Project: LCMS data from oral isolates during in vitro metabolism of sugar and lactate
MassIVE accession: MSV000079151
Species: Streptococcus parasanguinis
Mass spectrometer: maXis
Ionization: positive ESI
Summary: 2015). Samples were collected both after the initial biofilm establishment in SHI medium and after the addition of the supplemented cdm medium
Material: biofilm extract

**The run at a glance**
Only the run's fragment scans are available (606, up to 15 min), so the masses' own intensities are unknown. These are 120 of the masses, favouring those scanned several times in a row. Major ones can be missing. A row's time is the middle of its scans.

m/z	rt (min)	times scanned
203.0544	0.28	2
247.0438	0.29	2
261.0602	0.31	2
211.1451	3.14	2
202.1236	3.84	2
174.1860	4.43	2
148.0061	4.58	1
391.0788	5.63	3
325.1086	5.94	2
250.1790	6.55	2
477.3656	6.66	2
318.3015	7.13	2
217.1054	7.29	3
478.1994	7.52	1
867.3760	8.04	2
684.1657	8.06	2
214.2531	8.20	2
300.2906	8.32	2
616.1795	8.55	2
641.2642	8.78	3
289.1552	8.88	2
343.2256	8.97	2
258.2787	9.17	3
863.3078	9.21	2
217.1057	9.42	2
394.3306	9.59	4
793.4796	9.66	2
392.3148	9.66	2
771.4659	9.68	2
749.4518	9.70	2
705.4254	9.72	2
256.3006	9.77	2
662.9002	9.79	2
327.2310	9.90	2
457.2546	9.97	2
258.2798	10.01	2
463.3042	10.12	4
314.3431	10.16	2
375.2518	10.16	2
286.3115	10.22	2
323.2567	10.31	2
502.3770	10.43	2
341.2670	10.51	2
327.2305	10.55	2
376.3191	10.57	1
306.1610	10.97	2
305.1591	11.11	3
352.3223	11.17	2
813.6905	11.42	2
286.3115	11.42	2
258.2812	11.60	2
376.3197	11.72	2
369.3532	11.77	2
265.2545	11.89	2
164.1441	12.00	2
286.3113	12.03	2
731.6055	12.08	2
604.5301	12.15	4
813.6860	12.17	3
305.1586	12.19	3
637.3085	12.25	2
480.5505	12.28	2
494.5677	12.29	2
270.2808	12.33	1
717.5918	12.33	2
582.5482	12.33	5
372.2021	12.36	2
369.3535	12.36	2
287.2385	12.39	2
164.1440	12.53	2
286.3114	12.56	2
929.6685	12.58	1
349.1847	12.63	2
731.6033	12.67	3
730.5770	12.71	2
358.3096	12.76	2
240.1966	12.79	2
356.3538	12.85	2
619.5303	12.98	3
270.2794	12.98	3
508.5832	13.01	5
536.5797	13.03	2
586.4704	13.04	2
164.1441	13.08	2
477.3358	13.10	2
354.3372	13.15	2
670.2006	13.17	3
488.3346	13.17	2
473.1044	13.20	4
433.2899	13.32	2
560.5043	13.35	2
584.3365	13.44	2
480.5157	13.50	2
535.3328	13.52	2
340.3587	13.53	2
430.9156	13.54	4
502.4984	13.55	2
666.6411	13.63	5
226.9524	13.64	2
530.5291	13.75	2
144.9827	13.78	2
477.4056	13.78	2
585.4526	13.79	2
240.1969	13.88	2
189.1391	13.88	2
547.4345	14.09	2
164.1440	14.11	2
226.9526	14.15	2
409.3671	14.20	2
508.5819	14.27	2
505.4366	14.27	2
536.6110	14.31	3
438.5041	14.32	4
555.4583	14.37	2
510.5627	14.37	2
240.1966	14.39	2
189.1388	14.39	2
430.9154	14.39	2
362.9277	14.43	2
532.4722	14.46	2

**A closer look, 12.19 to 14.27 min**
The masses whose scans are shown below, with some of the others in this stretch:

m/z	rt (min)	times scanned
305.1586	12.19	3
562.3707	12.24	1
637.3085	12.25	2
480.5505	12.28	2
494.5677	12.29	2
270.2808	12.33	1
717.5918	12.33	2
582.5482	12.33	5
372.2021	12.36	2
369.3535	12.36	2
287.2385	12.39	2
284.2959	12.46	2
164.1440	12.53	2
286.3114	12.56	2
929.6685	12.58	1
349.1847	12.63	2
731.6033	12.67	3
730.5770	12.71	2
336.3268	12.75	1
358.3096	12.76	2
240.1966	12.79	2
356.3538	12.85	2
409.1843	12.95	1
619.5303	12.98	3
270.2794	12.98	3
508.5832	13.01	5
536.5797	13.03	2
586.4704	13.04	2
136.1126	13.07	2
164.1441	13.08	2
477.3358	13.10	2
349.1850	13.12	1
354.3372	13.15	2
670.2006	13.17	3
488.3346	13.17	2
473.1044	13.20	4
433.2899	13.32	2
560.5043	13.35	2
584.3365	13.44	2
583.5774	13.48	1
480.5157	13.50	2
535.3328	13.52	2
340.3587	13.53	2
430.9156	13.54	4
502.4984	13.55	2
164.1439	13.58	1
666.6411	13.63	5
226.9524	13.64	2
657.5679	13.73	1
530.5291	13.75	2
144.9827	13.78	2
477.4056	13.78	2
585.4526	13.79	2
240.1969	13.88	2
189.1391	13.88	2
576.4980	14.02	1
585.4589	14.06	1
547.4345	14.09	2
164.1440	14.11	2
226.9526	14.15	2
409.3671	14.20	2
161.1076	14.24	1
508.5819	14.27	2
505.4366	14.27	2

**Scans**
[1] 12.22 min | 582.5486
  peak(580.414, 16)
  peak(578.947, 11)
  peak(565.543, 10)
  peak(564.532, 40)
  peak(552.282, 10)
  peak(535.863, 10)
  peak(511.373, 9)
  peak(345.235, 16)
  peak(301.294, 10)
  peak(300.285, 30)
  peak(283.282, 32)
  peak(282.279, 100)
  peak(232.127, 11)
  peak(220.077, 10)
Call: Probably Cer 36:1;O3, C36H71NO4, as [M+H]+. Confidence 0.74.
Peaks: 282.279 C18H36NO+; 564.532 C36H70NO3+

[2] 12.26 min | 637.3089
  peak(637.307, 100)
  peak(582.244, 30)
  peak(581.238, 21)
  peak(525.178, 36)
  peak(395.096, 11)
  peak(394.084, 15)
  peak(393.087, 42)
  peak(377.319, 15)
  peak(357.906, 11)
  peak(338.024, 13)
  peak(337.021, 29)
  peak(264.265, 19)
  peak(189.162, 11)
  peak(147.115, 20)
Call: Likely formula C33H50O8P2 ([M+H]+, ion C33H51O8P2+). A better scan would help confirm this. Confidence 0.73.
Candidates for C33H50O8P2 [M+H]+, with the chance of each: CC(C)(C)c1ccc(OP2(=O)OCC3(CO2)COP(=O)(Oc2ccc(C(C)(C)C)cc2C(C)(C)C)OC3)c(C(C)(C)C)c1 (0.35); other (0.65)
Peaks: 147.115 C11H15+; 189.162 C14H21+; 393.087 C15H23O8P2+; 395.096 C15H25O8P2+; 525.178 C25H35O8P2+; 581.238 C29H43O8P2+; 637.307 C33H51O8P2+ precursor

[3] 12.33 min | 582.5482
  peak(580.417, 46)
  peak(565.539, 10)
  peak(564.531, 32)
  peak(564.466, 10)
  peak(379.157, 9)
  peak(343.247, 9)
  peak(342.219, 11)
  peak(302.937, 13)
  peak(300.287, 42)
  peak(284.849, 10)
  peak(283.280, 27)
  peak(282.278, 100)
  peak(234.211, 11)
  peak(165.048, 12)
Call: Probably Cer 36:1;O3, C36H71NO4, as [M+H]+. Confidence 0.74.
Peaks: 282.278 C18H36NO+; 300.287 C18H38NO2+; 564.531 C36H70NO3+

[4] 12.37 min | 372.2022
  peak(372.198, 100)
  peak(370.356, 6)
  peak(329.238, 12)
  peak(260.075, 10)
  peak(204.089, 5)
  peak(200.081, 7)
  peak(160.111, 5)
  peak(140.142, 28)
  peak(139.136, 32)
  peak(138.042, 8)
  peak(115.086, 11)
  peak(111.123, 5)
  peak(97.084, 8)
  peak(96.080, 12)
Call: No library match. Formula: undetermined. Small ions: 140.142 C9H18N+, 115.086 C5H11N2O+.

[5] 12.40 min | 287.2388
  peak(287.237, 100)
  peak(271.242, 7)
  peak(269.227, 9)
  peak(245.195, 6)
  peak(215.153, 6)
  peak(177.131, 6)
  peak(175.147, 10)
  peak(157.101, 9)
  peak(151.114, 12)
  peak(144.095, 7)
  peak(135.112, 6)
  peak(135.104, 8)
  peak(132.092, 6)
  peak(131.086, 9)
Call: Ion formula probably C20H31O+.

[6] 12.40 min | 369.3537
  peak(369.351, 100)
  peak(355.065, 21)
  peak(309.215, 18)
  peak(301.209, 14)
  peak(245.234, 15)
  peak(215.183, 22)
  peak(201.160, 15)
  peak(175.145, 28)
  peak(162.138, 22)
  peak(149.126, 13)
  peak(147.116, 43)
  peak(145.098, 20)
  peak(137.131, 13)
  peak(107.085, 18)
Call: Ion formula probably C27H45+. A better scan would help confirm this.

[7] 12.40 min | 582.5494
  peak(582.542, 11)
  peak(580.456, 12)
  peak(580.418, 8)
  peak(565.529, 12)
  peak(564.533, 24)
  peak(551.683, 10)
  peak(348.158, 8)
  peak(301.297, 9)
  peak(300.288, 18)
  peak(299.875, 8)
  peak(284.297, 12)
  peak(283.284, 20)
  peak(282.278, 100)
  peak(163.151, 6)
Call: A weak lead: Cer 36:1;O3, C36H71NO4, [M+H]+. Confidence 0.64.
Peaks: 282.278 C18H36NO+; 284.297 C18H38NO+; 300.288 C18H38NO2+; 564.533 C36H70NO3+; 582.542 C36H72NO4+ precursor

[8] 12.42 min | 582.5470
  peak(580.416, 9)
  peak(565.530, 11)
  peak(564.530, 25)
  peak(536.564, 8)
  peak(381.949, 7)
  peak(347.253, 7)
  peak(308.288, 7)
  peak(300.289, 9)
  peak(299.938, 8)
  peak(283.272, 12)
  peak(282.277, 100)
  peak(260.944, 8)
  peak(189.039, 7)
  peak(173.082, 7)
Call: Probably Cer 36:1;O3, C36H71NO4, as [M+H]+. Confidence 0.74.
Peaks: 173.082 C8H13O4+; 282.277 C18H36NO+; 300.289 C18H38NO2+; 564.530 C36H70NO3+

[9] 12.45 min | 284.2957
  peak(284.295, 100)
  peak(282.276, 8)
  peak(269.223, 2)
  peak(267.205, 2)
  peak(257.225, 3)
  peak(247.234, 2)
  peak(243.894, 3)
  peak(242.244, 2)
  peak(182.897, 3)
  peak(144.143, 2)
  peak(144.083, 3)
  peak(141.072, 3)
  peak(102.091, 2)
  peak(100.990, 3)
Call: Ion formula probably C18H38NO+.

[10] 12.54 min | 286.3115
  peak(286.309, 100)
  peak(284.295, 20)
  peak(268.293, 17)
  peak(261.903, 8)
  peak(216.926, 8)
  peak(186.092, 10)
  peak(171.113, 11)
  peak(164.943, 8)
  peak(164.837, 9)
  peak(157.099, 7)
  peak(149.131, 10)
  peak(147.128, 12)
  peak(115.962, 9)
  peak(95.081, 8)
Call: Ion formula probably C18H40NO+. A better scan would help confirm this.

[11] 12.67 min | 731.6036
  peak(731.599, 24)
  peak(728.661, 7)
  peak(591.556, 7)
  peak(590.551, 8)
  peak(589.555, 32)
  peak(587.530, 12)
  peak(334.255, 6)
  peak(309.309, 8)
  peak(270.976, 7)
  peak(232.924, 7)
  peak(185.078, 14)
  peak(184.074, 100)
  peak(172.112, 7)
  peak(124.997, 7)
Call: Ion formula probably C41H84N2O6P+. Confidence 0.75. Class: Sphingolipids.
Peaks: 124.997 C4HN2O3+; 172.112 C12H14N+; 590.551 C38H72NO3+; 731.599 C41H84N2O6P+ precursor

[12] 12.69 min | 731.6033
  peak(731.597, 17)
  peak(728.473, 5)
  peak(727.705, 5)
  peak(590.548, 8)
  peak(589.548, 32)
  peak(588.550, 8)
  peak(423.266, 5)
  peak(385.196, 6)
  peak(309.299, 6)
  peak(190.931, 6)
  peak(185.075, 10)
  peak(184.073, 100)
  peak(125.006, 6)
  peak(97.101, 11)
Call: Ion formula probably C41H84N2O6P+. Confidence 0.65.
Peaks: 97.101 C7H13+; 184.073 C5H15NO4P+; 731.597 C41H84N2O6P+ precursor

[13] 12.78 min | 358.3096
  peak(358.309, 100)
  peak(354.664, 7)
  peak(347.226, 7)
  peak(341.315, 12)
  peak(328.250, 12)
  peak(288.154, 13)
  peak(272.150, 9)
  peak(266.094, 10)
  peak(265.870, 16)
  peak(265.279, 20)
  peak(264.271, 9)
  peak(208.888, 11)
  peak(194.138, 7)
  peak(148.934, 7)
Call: Ion formula probably C22H41NNaO+. This ion alone may not settle the call.

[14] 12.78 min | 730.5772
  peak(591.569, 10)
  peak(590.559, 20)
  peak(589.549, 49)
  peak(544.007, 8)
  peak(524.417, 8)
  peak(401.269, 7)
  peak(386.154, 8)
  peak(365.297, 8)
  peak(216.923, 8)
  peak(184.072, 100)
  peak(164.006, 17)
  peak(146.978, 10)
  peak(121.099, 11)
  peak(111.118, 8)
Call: Ion formula probably C41H81NO7P+. Confidence 0.73. Class: Glycerophospholipids.
Peaks: 111.118 C8H15+; 184.072 C5H15NO4P+; 524.417 C31H59NO3P+; 590.559 C35H77NO3P+; 591.569 C39H75O3+

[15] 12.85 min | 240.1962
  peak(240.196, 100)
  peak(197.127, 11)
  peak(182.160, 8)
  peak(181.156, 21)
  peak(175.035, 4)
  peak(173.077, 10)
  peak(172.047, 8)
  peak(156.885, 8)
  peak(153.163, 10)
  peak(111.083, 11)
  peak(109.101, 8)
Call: Ion formula probably C14H26NO2+. A better scan would help confirm this.

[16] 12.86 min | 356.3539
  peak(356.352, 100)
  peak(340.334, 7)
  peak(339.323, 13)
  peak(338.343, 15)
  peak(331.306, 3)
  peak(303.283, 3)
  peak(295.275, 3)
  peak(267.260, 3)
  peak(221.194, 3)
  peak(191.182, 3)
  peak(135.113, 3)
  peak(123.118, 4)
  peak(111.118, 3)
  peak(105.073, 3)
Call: Likely formula C22H45NO2 ([M+H]+, ion C22H46NO2+).

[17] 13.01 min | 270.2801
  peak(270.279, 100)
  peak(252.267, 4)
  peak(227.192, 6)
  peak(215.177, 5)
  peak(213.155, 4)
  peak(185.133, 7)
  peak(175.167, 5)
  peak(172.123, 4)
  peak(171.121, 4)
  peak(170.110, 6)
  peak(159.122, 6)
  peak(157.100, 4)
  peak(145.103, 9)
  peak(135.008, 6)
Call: Ion formula probably C17H36NO+. A better scan would help confirm this.

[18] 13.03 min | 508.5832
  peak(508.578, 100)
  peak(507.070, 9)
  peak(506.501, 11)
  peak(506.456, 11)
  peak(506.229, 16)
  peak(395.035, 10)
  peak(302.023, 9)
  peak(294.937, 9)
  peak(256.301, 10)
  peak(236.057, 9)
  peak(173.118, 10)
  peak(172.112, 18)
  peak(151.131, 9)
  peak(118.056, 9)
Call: Ion formula probably C35H74N+.

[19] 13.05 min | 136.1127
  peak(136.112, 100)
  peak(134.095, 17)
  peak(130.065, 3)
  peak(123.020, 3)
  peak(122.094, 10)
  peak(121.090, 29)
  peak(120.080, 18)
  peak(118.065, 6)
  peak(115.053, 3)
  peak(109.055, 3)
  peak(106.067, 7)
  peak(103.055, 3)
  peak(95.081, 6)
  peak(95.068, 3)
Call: Composition C9H14N+; not identified further. A better scan would help confirm this.

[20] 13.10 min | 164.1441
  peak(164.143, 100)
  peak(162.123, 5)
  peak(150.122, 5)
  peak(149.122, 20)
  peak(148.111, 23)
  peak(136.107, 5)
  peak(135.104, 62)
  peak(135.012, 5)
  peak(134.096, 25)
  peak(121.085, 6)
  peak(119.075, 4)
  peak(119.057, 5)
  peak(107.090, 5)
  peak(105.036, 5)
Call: Likely formula C11H17N ([M+H]+, ion C11H18N+). A better scan would help confirm this. Confidence 0.91.
Peaks: 134.096 C9H12N+; 148.111 C10H14N+; 164.143 C11H18N+ precursor

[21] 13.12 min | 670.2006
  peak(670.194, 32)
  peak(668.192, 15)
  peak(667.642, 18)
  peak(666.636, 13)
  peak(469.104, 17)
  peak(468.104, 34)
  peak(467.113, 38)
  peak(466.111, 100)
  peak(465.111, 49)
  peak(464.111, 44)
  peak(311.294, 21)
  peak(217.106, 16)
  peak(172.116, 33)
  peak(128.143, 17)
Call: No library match. Tentative formulas, best first: C26H40NO17S+, score 0.23. Small ions: 128.143 C8H18N+.

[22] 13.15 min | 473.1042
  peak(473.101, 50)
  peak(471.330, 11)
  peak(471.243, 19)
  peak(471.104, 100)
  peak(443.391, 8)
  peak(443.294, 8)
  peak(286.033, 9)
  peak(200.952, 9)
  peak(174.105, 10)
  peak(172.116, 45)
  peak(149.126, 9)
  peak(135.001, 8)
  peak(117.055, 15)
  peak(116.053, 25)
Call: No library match. Formula: undetermined. Small ions: 149.126 C6H17N2O2+.

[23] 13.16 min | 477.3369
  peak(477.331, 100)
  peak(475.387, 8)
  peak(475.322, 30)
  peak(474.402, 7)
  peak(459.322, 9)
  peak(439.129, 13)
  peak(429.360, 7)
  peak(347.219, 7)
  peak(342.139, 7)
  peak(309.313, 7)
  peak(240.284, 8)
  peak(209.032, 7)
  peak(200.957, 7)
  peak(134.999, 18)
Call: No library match. Formula: undetermined. Mass differences fit H2O to 459.322.

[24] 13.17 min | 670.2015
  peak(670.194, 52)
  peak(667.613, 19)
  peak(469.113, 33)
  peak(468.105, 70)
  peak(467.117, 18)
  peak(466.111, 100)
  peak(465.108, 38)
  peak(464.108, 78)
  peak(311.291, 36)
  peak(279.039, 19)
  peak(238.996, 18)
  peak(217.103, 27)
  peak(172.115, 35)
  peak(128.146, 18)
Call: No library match. Tentative formulas, best first: C26H40NO17S+, score 0.28.

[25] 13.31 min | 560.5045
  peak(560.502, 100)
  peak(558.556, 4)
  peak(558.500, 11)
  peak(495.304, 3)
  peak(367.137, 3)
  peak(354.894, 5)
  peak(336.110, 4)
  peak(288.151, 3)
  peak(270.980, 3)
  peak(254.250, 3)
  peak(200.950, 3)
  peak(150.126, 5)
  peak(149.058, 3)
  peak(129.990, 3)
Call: Composition C34H67NNaO3+; not identified further. This ion alone may not settle the call.

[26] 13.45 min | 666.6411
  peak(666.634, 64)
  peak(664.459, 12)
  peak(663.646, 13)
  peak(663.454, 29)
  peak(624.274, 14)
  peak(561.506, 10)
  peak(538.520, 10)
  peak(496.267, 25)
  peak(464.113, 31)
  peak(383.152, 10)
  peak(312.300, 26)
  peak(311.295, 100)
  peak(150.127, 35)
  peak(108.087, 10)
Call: Ion formula probably C42H84NO4+.

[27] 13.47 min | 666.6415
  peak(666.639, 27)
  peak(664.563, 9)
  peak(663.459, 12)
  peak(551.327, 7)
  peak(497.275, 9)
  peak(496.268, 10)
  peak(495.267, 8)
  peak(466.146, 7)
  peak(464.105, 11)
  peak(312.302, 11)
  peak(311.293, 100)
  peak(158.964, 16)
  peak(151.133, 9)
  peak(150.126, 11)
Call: Ion formula probably C42H84NO4+. Confidence 0.57.
Peaks: 150.126 C10H16N+; 311.293 C20H39O2+; 666.639 C42H84NO4+ precursor

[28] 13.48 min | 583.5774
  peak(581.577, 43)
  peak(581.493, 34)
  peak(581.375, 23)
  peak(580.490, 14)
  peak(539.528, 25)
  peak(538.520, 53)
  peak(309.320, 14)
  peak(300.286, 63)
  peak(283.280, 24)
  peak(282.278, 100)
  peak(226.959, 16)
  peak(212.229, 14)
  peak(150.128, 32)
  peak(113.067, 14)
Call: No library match. Tentative formulas, best first: C36H75N2O3+, score 0.29. Mass differences fit C2H7N to 538.520.

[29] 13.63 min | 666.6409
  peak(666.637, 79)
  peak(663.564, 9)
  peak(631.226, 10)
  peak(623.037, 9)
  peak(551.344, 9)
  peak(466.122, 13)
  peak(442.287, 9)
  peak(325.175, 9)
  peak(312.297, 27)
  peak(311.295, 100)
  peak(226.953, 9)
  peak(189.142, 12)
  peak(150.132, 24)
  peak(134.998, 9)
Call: Ion formula probably C42H84NO4+. Confidence 0.80.
Peaks: 311.295 C20H39O2+; 666.637 C42H84NO4+ precursor

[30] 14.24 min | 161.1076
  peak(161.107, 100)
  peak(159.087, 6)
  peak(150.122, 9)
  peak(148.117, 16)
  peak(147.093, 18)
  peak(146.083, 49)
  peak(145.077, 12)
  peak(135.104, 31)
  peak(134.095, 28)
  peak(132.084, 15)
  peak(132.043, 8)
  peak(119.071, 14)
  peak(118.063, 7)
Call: Likely formula C10H12N2 ([M+H]+, ion C10H13N2+). Confidence 0.88.
Candidates for C10H12N2 [M+H]+, with the chance of each: 1,4-dimethyl-3,4-dihydro-2,7-naphthyridine, CC1=NCC(C)c2ccncc21 (0.14); 2,2-dimethyl-1H-1,6-naphthyridine, CC1(C)C=Cc2cnccc2N1 (0.06); 8-ethyl-7-methylimidazo[1,5-a]pyridine, CCc1c(C)ccn2cncc12 (0.03); other (0.77)
Peaks: 134.095 C9H12N+; 145.077 C9H9N2+; 147.093 C9H11N2+; 161.107 C10H13N2+ precursor

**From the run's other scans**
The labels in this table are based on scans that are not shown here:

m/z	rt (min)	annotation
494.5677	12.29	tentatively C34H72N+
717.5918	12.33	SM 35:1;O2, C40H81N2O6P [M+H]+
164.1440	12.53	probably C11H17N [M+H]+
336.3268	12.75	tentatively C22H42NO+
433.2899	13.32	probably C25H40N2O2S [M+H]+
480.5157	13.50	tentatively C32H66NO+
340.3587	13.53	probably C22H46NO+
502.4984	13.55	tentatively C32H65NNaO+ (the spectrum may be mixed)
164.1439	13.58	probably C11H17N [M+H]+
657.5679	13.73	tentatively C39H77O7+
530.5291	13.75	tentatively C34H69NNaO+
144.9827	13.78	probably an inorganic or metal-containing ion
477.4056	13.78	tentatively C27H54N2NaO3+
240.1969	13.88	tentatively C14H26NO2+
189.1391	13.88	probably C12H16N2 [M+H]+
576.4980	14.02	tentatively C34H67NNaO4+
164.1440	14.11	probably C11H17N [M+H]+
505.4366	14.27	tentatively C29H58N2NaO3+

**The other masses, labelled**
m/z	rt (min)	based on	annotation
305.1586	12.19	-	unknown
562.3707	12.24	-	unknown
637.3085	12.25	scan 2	probably C33H50O8P2 [M+H]+
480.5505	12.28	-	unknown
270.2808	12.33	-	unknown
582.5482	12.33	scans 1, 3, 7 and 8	likely Cer 36:1;O3, C36H71NO4 [M+H]+
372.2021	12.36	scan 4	unknown
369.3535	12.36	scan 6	tentatively C27H45+
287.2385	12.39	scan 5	tentatively C20H31O+
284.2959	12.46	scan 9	tentatively C18H38NO+
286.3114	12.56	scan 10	tentatively C18H40NO+
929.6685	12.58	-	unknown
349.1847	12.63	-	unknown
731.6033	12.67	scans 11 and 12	tentatively C41H84N2O6P+
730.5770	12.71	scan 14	tentatively C41H81NO7P+
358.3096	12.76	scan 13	tentatively C22H41NNaO+
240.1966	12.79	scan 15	tentatively C14H26NO2+
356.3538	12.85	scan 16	probably C22H45NO2 [M+H]+
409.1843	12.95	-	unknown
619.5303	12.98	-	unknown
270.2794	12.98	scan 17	tentatively C17H36NO+
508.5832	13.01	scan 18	tentatively C35H74N+
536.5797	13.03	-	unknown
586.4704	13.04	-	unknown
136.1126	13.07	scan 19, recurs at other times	probably C9H14N+ (perhaps background, or a peak's tail)
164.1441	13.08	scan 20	probably C11H17N [M+H]+
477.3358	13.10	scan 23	unknown
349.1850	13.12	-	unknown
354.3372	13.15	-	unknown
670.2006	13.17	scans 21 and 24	unknown
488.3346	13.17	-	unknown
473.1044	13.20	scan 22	unknown
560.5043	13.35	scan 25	probably C34H67NNaO3+
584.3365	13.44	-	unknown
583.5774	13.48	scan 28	unknown
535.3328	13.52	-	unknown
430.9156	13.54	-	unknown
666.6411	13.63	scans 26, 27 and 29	tentatively C42H84NO4+
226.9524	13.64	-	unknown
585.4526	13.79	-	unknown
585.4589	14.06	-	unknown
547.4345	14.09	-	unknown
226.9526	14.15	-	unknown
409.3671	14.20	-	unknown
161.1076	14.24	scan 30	probably C10H12N2 [M+H]+
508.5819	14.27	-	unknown